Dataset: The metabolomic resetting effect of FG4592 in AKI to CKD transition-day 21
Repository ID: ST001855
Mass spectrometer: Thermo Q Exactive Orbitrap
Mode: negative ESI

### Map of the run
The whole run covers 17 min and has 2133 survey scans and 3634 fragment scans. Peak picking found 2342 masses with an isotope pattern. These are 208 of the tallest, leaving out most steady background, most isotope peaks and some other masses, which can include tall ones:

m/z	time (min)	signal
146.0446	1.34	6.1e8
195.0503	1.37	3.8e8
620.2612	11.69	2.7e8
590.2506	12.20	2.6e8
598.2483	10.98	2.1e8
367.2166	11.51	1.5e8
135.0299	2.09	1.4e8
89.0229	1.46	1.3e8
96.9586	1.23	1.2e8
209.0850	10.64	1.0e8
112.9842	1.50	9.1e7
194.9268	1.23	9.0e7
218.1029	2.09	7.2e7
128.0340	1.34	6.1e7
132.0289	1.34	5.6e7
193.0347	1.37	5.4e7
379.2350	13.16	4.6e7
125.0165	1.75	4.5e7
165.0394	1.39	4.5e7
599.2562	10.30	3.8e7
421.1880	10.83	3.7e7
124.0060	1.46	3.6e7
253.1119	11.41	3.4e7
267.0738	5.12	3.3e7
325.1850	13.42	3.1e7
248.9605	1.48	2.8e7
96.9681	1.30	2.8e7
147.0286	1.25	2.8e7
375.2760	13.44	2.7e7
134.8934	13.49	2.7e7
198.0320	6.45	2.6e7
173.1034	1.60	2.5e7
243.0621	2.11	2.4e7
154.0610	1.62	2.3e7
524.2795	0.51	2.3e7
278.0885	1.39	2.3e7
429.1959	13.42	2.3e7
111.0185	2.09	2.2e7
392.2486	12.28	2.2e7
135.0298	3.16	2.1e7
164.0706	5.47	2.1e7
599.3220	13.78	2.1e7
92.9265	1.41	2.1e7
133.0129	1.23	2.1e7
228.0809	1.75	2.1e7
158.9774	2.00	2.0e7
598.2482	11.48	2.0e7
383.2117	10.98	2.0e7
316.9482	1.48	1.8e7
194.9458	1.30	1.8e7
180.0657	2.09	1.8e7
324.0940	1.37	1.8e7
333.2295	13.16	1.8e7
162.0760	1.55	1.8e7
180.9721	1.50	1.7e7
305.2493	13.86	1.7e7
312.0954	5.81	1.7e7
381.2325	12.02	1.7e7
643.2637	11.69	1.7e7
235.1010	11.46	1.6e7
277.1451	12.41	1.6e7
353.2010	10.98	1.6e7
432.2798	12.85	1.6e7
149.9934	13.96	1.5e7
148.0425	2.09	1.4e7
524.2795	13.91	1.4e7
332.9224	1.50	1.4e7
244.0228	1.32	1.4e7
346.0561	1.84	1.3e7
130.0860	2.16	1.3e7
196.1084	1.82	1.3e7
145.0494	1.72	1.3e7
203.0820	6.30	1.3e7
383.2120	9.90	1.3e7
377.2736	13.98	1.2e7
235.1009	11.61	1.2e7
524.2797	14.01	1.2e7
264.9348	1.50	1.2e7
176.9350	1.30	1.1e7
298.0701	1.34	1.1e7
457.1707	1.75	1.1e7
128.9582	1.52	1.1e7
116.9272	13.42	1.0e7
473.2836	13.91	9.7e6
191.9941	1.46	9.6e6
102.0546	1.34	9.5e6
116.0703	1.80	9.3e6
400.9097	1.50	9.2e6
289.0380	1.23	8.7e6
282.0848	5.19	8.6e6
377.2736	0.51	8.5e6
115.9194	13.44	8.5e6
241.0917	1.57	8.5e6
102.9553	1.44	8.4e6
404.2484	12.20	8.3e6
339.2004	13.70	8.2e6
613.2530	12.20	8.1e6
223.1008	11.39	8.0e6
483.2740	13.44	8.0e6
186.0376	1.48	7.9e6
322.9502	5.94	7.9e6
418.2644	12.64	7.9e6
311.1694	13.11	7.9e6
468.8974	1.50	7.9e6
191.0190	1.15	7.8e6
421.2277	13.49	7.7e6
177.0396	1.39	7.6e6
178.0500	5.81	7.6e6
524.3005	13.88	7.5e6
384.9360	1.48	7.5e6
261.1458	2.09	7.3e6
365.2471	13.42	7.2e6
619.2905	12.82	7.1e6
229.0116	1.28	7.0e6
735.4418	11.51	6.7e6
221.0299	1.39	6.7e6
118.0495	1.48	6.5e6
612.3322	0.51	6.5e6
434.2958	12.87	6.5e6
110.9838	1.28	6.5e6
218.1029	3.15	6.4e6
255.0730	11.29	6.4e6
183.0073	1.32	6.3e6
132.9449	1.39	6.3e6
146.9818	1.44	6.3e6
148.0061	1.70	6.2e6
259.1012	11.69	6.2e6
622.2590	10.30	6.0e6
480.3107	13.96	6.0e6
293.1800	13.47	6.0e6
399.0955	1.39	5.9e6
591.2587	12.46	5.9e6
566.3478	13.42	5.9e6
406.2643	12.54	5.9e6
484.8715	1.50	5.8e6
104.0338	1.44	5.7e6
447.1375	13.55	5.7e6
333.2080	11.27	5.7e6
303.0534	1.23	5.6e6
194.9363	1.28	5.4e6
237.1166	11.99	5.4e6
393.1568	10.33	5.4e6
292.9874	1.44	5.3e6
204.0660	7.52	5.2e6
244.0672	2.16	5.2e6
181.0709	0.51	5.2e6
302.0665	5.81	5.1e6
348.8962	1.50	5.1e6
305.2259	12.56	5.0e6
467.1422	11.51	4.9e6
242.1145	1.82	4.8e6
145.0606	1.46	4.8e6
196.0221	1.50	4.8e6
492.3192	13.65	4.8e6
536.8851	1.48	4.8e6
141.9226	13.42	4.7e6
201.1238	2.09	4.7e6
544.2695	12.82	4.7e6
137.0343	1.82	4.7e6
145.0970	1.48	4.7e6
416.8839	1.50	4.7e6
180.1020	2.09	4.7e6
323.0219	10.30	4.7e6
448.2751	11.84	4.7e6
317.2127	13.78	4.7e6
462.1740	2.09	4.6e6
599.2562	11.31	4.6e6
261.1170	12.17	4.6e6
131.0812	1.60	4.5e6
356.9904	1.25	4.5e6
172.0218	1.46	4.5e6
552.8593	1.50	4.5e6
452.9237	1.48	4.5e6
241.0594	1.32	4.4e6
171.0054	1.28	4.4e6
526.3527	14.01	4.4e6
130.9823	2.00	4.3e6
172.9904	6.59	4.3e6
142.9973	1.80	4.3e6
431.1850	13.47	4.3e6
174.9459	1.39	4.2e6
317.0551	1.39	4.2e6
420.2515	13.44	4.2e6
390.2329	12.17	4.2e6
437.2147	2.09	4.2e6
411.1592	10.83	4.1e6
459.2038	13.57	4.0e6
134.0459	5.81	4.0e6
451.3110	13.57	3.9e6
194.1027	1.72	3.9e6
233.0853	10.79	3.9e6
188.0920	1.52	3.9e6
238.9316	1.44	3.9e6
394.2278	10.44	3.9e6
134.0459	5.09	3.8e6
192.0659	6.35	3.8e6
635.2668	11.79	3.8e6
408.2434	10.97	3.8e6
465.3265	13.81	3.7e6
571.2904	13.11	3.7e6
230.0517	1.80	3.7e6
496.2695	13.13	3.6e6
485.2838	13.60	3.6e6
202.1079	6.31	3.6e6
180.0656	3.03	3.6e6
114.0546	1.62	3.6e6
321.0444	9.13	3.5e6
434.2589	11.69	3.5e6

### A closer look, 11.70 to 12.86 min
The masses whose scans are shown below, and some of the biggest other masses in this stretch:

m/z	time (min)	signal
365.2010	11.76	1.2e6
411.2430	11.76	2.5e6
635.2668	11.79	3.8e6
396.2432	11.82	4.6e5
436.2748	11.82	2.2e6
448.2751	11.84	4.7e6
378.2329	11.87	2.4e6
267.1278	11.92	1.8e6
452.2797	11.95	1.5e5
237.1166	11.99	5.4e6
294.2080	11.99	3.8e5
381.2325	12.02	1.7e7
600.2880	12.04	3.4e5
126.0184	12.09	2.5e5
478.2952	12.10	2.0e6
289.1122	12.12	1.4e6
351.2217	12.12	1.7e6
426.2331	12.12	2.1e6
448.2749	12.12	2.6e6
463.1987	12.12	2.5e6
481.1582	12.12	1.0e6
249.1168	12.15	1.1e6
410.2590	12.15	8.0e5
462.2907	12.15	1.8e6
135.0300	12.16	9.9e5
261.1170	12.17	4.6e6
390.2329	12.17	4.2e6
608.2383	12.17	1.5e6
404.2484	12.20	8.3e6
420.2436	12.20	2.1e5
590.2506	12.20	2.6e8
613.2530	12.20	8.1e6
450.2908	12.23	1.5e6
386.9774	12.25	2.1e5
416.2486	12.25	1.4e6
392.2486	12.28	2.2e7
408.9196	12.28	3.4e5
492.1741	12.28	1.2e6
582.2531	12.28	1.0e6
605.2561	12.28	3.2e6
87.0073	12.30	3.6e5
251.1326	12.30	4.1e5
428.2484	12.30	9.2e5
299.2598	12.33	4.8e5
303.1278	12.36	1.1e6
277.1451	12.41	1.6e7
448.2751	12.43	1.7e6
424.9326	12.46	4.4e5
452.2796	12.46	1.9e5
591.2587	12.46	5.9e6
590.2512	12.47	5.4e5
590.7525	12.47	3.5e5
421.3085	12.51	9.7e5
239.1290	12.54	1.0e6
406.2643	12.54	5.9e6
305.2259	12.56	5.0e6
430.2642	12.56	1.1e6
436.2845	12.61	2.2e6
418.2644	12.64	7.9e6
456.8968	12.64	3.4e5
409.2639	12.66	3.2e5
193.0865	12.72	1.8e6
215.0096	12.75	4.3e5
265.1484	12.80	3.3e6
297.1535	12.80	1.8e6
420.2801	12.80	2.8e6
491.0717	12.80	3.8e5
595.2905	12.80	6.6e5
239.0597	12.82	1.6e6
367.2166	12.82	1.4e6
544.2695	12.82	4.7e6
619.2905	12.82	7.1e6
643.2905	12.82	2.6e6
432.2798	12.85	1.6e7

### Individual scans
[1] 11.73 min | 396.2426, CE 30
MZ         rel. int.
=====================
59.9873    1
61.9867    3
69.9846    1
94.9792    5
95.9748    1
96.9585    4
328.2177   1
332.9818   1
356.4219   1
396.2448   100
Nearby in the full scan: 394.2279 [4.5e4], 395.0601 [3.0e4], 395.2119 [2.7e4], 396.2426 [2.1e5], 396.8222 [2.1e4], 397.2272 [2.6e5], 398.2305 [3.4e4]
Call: Candidate ion formulas, none certain: C18H38NO6S-, score 0.34.

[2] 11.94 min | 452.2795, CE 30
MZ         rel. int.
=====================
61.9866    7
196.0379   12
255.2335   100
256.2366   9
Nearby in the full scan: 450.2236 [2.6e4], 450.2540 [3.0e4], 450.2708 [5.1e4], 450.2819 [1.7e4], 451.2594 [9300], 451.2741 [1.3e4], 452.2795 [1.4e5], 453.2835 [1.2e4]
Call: Ion formula probably C21H43NO7P-. The call may need more than this one scan.

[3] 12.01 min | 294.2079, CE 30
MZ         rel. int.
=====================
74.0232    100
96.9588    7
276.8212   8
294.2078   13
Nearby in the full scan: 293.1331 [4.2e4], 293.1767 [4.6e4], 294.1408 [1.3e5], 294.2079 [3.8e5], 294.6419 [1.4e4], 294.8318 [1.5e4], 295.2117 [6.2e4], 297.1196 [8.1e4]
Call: Small ions: 74.0232 C2H4NO2-. Possible markers: 74.0232 (glycinate). Candidate ion formulas, none certain: C17H28NO3-, score 0.57. If right, neutral C17H29NO3, [M-H]-.

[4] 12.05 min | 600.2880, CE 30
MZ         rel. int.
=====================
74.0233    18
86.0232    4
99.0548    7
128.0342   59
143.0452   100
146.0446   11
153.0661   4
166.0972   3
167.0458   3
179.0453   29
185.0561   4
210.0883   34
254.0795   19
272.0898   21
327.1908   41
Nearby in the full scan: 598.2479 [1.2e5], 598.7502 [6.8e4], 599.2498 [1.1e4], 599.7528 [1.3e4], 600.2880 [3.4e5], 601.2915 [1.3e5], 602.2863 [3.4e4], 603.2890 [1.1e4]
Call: Small ions: 128.0342 C5H6NO3-, 74.0233 C2H4NO2-. Possible markers: 74.0233 (glycinate).

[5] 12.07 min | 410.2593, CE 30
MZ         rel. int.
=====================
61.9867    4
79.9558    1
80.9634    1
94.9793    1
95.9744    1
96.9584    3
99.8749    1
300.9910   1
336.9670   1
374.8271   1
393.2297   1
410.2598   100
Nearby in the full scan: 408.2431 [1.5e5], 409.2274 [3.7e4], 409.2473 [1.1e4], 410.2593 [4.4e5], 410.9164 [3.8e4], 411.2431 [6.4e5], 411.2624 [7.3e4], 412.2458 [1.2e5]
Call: Precursor loses NH3 to 393.2297. Candidate ion formulas, none certain: C19H40NO6S-, score 0.26.

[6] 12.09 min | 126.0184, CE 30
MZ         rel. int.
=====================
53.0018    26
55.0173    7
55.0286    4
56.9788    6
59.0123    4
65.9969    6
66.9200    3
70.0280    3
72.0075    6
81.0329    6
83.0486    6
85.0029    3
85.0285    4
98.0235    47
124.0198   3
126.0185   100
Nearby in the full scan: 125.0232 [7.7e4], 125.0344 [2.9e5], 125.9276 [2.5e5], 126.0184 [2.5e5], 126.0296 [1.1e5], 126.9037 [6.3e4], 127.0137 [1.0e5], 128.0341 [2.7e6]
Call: Composition C5H4NO3-; not identified further.
Peak assignments: 126.0185 C5H4NO3- precursor; 98.0235 C4H4NO2- (loss of CO); 72.0075 C2H2NO2- (loss of C3H2O); 70.0280 C3H4NO- (loss of C2O2); 65.9969 C3NO- (loss of C2H4O2); 59.0123 C2H3O2- (loss of C3HNO); 55.0173 C3H3O- (loss of C2HNO2); 53.0018 C3HO- (loss of C2H3NO2)

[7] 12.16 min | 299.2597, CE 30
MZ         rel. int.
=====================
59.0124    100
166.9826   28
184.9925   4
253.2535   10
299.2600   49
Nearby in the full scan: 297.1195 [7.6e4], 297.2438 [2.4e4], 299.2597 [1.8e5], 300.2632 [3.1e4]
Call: Candidate ion formulas, none certain: C18H35O3-, score 0.72. Assuming C18H35O3-: fragment formulas: 253.2535 C17H33O-, 59.0124 C2H3O2-.

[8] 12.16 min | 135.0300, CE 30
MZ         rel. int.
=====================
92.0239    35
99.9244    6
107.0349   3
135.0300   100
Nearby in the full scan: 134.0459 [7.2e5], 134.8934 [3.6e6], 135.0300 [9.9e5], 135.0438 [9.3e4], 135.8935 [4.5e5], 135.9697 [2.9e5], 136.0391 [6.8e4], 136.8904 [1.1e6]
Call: Composition C5H3N4O-; not identified further. This scan alone may not settle the call. The spectrum may be mixed.
Peak assignments: 135.0300 C5H3N4O- precursor; 107.0349 C4H3N4- (loss of CO); 92.0239 C4H2N3- (loss of HNCO)

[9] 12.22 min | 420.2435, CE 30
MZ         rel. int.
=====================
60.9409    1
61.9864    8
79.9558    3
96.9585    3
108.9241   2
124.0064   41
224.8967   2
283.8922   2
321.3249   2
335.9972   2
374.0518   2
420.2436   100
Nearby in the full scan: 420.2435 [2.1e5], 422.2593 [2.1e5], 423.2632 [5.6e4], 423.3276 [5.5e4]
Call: Ion formula probably C20H35N3NaO5-. Another ion of the same compound would help confirm this.

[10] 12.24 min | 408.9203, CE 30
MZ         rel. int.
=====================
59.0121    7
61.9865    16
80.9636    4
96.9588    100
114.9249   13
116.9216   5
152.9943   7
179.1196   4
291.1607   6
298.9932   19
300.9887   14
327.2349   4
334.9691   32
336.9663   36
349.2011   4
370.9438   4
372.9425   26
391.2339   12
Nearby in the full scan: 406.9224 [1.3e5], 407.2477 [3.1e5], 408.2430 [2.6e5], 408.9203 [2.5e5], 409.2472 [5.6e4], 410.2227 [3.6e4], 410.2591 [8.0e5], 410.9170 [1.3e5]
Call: Reads as inorganic or metal-containing ion. The spectrum may be mixed.

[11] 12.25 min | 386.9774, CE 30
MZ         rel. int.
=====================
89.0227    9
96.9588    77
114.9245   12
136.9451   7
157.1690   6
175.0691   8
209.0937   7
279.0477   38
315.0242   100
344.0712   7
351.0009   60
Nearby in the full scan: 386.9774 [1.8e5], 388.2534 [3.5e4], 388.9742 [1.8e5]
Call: Precursor loses HCl to 351.0009. Small ions: 157.1690 C9H21N2-, 89.0227 C3H5O3-.

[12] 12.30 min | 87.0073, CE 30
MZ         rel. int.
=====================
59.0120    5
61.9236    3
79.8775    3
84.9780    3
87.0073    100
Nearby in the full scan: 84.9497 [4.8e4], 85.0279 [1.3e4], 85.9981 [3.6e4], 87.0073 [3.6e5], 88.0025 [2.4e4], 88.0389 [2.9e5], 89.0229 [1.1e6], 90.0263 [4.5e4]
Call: Reads as inorganic or metal-containing ion.

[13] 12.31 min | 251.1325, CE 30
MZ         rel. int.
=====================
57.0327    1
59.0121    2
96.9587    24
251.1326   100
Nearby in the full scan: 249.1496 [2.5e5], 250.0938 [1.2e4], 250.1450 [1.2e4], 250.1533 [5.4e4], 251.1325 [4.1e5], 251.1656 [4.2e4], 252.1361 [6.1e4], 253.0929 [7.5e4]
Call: Small ions: 59.0121 C2H3O2-. Candidate ion formulas, none certain: C11H23O4S-, score 0.47.

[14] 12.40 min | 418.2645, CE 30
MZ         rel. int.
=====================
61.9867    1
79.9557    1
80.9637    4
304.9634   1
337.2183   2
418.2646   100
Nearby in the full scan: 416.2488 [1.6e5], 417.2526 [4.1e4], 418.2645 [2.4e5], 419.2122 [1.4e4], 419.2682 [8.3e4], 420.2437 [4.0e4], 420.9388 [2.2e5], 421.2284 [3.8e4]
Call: Candidate ion formulas, none certain: C21H40NO5S-, score 0.20.

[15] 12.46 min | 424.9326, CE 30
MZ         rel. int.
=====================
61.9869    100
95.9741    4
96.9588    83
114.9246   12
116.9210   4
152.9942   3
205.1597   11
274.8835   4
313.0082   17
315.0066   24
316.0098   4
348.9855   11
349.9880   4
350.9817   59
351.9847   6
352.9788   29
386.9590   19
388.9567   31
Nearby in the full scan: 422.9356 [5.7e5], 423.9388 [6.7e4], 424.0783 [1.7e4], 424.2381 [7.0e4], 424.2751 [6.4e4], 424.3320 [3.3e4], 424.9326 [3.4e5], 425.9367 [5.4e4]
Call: Reads as inorganic or metal-containing ion.

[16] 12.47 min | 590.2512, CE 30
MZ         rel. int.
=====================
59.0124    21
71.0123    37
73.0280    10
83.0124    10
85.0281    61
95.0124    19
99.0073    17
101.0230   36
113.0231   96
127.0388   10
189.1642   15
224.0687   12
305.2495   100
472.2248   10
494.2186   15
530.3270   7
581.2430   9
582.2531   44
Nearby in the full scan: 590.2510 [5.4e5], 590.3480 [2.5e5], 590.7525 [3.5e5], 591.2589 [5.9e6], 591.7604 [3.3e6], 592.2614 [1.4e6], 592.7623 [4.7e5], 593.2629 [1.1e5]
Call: Small ions: 113.0231 C5H5O3-, 73.0280 C3H5O2-, 71.0123 C3H3O2-, 59.0124 C2H3O2-. Possible markers: 113.0231 (hexuronic acid or hexose fragment). The spectrum may be mixed.

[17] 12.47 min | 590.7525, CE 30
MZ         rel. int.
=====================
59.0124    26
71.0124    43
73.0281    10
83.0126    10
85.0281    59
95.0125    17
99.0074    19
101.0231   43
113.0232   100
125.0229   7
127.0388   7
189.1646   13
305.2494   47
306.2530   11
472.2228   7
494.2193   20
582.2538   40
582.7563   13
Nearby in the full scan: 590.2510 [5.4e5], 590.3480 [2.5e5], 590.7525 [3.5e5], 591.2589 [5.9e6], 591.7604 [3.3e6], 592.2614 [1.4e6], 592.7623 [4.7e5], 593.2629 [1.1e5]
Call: Small ions: 113.0232 C5H5O3-, 73.0281 C3H5O2-, 71.0124 C3H3O2-, 59.0124 C2H3O2-. Possible markers: 113.0232 (hexuronic acid or hexose fragment). The spectrum may be mixed.

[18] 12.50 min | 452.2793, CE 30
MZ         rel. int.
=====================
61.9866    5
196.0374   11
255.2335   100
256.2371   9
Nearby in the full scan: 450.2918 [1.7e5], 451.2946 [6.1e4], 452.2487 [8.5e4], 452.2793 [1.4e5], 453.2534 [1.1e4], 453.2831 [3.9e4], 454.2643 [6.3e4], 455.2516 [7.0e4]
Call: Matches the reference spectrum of LPE 16:0: C21H44NO7P, ion [M-H]-.

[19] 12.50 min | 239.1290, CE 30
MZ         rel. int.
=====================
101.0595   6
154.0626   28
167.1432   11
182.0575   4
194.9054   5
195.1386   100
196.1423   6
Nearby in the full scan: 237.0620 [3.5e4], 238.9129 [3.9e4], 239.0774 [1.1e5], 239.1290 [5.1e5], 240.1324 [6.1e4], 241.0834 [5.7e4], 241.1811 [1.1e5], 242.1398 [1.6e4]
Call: Likely formula C13H20O4 ([M-H]-, ion C13H19O4-).
Ranked candidates for C13H20O4 [M-H]-: CC(C)CC(=O)C1=C(O)C(CC(C)C)OC1=O (7%); CC(C)(C)C(=O)C1(O)OC(=O)C=C1C(C)(C)C (in silico) (7%); something else (86%)
Peak assignments: 195.1386 C12H19O2- (loss of CO2); 167.1432 C11H19O- (loss of C2O3); 101.0595 C5H9O2-

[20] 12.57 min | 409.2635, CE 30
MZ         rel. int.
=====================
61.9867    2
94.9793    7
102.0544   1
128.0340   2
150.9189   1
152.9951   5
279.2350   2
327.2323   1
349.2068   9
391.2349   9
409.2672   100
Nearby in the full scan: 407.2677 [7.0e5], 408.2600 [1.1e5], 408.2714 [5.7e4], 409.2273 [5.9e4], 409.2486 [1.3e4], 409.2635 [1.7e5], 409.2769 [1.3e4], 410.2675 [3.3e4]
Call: Small ions: 128.0340 C5H6NO3-, 102.0544 C4H8NO2-.

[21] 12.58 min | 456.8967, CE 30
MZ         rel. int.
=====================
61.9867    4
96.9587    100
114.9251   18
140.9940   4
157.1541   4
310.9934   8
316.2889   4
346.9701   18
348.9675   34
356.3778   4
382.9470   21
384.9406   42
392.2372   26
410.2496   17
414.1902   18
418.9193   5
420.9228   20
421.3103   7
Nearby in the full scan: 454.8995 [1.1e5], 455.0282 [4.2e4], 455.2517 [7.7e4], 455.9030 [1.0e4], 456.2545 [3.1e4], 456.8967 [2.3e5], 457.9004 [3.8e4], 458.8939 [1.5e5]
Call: Reads as inorganic or metal-containing ion.

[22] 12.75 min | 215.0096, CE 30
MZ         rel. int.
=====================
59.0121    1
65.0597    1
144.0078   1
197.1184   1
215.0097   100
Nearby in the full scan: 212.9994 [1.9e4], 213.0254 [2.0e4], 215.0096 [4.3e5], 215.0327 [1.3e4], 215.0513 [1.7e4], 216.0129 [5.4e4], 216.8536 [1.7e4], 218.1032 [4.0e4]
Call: Reads as inorganic or metal-containing ion. This scan alone may not settle the call.

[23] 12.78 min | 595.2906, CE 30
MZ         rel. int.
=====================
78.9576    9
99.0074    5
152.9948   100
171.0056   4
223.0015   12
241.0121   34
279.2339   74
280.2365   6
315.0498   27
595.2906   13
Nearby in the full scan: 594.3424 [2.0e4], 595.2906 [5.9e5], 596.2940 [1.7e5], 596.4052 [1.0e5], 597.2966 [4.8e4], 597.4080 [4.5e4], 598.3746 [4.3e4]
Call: LPI 18:2, C27H49O12P, [M-H]- (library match). Double-bond position and branching are not determined.
Peak assignments: 315.0498 C16H11O7-; 152.9948 C3H6O5P-; 78.9576 O3P-

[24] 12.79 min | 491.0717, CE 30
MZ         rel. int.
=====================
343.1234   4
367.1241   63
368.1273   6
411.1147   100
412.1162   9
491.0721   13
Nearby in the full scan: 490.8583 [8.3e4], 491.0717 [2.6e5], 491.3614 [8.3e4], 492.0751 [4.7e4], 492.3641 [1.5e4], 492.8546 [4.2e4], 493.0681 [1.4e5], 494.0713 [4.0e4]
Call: Precursor loses SO3 to 411.1147. Candidate ion formulas, none certain: C17H21ClN4O9P-, score 0.38.

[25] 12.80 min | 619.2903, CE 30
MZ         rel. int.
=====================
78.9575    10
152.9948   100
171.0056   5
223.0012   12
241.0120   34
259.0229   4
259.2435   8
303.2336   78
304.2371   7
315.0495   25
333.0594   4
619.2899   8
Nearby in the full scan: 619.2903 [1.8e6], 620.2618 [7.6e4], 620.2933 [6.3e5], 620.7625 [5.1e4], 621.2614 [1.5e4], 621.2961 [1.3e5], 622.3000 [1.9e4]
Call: Composition C29H48O12P-; not identified further.
Peak assignments: 619.2899 C29H48O12P- precursor; 315.0495 C16H11O7-; 152.9948 C3H6O5P-; 78.9575 O3P-

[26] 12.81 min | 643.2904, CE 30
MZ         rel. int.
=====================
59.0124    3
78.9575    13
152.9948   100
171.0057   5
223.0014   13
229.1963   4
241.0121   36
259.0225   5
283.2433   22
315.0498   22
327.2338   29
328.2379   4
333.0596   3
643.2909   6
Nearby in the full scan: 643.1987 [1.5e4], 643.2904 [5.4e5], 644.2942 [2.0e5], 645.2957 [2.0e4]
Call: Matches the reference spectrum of LPI 22:6: C31H49O12P, ion [M-H]-.
Peak assignments: 333.0596 C16H13O8-; 315.0498 C16H11O7-; 259.0225 C13H7O6-; 152.9948 C3H6O5P-; 78.9575 O3P-

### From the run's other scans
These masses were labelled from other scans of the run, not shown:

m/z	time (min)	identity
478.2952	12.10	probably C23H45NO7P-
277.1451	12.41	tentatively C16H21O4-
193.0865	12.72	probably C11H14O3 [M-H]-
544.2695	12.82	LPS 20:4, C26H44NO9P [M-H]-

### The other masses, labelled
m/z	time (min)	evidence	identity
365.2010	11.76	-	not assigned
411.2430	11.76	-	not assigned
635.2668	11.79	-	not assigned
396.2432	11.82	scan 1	not assigned
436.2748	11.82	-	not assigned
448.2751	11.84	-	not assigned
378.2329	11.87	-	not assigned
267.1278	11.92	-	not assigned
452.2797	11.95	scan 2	tentatively C21H43NO7P-
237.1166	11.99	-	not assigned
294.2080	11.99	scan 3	not assigned
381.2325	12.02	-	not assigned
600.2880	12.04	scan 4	not assigned
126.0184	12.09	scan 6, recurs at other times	C5H4NO3- (perhaps background, or a peak's tail)
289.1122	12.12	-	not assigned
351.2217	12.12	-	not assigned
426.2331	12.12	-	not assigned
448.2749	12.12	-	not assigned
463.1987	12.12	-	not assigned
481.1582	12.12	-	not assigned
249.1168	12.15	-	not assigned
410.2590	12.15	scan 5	not assigned
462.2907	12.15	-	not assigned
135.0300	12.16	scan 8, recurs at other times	probably C5H3N4O- (the spectrum may be mixed) (perhaps background, or a peak's tail)
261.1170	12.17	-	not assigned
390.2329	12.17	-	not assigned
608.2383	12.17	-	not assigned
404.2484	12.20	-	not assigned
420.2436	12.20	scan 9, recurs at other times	tentatively C20H35N3NaO5- (perhaps background, or a peak's tail)
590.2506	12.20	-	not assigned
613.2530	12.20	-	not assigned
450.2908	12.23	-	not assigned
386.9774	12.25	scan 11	not assigned
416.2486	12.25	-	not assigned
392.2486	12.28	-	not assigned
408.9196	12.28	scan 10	probably an inorganic or metal-containing ion
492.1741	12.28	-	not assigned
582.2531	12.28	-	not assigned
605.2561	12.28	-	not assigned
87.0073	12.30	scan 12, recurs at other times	probably an inorganic or metal-containing ion (perhaps background, or a peak's tail)
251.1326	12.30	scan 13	not assigned
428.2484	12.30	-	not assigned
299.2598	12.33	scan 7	not assigned
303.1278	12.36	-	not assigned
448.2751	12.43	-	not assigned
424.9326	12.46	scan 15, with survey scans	probably an isotope peak of 422.9357
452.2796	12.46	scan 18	putatively LPE 16:0, C21H44NO7P [M-H]-
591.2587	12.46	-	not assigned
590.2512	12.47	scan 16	not assigned
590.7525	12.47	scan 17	not assigned
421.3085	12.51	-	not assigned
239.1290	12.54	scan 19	probably C13H20O4 [M-H]-
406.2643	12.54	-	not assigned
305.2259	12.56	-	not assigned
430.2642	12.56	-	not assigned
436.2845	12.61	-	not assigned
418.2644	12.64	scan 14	not assigned
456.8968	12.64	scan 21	probably an inorganic or metal-containing ion
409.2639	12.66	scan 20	not assigned
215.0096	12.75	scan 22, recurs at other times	probably an inorganic or metal-containing ion (perhaps background, or a peak's tail)
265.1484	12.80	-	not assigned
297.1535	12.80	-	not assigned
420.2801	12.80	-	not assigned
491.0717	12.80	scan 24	not assigned
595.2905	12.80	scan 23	putatively LPI 18:2, C27H49O12P [M-H]-
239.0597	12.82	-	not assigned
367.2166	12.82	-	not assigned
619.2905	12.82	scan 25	C29H48O12P-
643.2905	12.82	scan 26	putatively LPI 22:6, C31H49O12P [M-H]-
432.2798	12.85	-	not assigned